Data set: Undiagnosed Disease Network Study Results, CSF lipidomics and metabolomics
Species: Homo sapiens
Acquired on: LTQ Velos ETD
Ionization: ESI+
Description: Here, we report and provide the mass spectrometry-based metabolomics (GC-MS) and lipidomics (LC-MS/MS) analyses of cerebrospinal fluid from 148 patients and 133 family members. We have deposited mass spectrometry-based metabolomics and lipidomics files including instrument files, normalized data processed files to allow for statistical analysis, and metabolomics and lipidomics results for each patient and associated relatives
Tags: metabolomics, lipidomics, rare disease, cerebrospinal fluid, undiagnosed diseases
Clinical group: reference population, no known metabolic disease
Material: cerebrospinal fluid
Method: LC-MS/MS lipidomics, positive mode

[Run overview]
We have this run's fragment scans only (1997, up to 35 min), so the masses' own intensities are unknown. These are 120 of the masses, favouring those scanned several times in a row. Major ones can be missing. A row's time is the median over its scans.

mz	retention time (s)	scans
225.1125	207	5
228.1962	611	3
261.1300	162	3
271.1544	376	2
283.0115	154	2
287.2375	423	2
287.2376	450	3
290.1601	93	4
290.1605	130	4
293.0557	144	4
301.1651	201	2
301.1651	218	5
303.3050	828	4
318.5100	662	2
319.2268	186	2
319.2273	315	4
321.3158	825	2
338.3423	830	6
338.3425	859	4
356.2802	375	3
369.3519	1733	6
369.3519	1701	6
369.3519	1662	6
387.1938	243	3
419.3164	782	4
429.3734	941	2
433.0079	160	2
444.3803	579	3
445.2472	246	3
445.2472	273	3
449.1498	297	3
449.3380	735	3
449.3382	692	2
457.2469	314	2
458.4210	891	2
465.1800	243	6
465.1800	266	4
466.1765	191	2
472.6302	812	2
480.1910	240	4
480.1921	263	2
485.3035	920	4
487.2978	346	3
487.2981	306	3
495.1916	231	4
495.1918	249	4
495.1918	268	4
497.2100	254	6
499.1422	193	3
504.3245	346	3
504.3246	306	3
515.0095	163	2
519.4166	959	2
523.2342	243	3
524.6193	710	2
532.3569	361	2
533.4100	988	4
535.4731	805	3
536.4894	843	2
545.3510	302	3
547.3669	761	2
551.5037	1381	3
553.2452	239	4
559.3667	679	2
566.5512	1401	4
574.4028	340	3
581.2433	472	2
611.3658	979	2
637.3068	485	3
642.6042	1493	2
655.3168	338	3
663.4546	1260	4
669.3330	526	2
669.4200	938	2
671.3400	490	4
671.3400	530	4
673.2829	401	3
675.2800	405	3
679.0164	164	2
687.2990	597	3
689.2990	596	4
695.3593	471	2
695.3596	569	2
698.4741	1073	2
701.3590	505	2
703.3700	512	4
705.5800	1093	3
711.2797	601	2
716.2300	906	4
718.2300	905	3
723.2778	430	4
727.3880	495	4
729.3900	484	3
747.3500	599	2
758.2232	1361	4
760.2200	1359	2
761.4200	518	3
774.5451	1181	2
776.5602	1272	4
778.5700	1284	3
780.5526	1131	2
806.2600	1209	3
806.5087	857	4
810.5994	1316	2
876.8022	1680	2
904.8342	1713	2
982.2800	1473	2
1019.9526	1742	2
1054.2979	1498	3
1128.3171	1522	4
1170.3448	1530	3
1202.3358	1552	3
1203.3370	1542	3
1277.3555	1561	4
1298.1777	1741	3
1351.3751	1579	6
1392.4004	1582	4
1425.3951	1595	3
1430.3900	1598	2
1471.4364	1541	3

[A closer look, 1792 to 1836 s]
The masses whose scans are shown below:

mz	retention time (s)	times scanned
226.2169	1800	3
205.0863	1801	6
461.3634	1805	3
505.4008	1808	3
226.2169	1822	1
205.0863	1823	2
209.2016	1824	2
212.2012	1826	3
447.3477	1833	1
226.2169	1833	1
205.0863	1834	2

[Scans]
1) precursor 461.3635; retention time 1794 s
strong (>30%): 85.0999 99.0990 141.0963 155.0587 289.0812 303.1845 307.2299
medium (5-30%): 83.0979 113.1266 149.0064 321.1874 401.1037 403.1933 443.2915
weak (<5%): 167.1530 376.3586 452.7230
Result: Tentative composition C29H49O4+. This ion alone may not settle the call. Some main peaks are unassigned, so the spectrum may be mixed.

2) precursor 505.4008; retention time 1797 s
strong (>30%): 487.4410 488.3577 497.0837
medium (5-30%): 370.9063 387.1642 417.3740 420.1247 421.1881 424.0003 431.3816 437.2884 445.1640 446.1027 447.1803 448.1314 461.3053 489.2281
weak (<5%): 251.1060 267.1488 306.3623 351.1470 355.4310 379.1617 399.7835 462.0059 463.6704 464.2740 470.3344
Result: Tentative composition C30H53N2O4+. A better scan would help confirm this.

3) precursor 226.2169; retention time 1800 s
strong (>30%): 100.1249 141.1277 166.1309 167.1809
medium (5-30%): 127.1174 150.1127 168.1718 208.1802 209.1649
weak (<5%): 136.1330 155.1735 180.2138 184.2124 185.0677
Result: Tentative composition C14H28NO+. A better scan would help confirm this.

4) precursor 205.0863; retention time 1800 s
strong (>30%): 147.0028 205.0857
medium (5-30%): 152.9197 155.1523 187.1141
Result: Tentative composition C12H13O3+.

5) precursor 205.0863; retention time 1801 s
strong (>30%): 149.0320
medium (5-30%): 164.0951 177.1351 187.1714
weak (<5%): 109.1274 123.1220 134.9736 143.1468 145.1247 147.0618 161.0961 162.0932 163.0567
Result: Tentative composition C12H13O3+. A better scan would help confirm this. Some main peaks are unassigned, so the spectrum may be mixed.

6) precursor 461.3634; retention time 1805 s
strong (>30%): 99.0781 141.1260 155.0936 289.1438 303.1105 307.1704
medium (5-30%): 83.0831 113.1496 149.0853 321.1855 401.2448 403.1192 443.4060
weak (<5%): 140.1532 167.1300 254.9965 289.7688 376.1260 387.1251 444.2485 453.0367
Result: Tentative composition C29H49O4+. This ion alone may not settle the call. Some main peaks are unassigned, so the spectrum may be mixed.

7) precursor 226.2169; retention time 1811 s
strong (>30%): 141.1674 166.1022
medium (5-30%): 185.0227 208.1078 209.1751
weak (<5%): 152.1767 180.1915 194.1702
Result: Tentative composition C14H28NO+. A better scan would help confirm this.

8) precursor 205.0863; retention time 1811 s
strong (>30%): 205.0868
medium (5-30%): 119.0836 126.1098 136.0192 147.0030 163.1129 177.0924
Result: Tentative composition C12H13O3+. A better scan would help confirm this.

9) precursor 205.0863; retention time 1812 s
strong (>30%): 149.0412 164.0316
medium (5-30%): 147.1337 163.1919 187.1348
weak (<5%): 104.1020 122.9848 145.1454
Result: Composition C12H13O3+; not identified further. A better scan would help confirm this. Some main peaks are unassigned, so the spectrum may be mixed.

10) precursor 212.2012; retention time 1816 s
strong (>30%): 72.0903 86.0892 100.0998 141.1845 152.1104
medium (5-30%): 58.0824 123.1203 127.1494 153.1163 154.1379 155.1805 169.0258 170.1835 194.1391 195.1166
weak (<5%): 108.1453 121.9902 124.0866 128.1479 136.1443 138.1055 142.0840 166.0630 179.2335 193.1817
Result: Tentative composition C13H26NO+. Some main peaks are unassigned, so the spectrum may be mixed.

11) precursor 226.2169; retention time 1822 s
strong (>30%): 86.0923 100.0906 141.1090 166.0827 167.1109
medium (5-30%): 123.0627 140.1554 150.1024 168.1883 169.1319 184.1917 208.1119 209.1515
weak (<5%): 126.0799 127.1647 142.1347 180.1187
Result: Tentative composition C14H28NO+. A better scan would help confirm this. Some main peaks are unassigned, so the spectrum may be mixed.

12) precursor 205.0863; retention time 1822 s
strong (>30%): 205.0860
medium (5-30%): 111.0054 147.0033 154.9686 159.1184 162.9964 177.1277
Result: Tentative composition C12H13O3+. A better scan would help confirm this.

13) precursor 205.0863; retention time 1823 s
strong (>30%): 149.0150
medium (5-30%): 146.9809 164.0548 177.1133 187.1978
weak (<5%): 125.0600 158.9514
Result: Tentative composition C12H13O3+. A better scan would help confirm this. Some main peaks are unassigned, so the spectrum may be mixed.

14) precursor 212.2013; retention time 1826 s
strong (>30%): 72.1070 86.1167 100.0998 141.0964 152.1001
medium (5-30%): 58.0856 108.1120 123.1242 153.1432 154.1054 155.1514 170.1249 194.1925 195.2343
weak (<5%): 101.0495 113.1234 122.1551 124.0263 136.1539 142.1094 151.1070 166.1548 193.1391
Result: Tentative composition C13H26NO+. Some main peaks are unassigned, so the spectrum may be mixed.

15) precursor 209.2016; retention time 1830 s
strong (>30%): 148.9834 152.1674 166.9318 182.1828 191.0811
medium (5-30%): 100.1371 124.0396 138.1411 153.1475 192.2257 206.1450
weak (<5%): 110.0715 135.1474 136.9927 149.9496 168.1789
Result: Reads as siloxane background ion. A better scan would help confirm this. Estimated probability 0.93.

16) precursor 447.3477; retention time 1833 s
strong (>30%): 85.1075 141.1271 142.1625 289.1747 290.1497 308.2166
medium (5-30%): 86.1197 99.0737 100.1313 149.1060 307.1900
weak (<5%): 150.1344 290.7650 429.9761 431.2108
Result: Tentative composition C28H47O4+.

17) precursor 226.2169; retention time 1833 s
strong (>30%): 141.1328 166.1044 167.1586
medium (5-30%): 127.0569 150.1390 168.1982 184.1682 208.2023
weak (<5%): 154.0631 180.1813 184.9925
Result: Tentative composition C14H28NO+. A better scan would help confirm this.

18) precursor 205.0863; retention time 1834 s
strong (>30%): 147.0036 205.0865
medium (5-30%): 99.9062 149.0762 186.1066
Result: Tentative composition C12H13O3+.

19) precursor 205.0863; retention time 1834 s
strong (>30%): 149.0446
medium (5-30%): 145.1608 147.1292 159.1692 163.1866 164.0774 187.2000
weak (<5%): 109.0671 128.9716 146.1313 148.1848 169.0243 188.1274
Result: Reads as siloxane background ion. Estimated probability 0.95.

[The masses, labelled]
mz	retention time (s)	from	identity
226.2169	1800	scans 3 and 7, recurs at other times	tentatively C14H28NO+ (perhaps background, or a peak's tail)
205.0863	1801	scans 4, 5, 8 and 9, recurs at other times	tentatively C12H13O3+ (perhaps background, or a peak's tail)
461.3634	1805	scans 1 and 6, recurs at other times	tentatively C29H49O4+ (the spectrum may be mixed) (perhaps background, or a peak's tail)
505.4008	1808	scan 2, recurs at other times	tentatively C30H53N2O4+ (perhaps background, or a peak's tail)
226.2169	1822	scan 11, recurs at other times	tentatively C14H28NO+ (the spectrum may be mixed) (perhaps background, or a peak's tail)
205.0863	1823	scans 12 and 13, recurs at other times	tentatively C12H13O3+ (perhaps background, or a peak's tail)
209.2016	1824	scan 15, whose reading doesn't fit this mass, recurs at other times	unassigned (perhaps background, or a peak's tail)
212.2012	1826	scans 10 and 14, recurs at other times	tentatively C13H26NO+ (the spectrum may be mixed) (perhaps background, or a peak's tail)
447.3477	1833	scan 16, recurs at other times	tentatively C28H47O4+ (perhaps background, or a peak's tail)
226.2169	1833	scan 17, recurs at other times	tentatively C14H28NO+ (perhaps background, or a peak's tail)
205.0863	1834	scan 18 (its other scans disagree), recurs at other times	tentatively C12H13O3+ (perhaps background, or a peak's tail)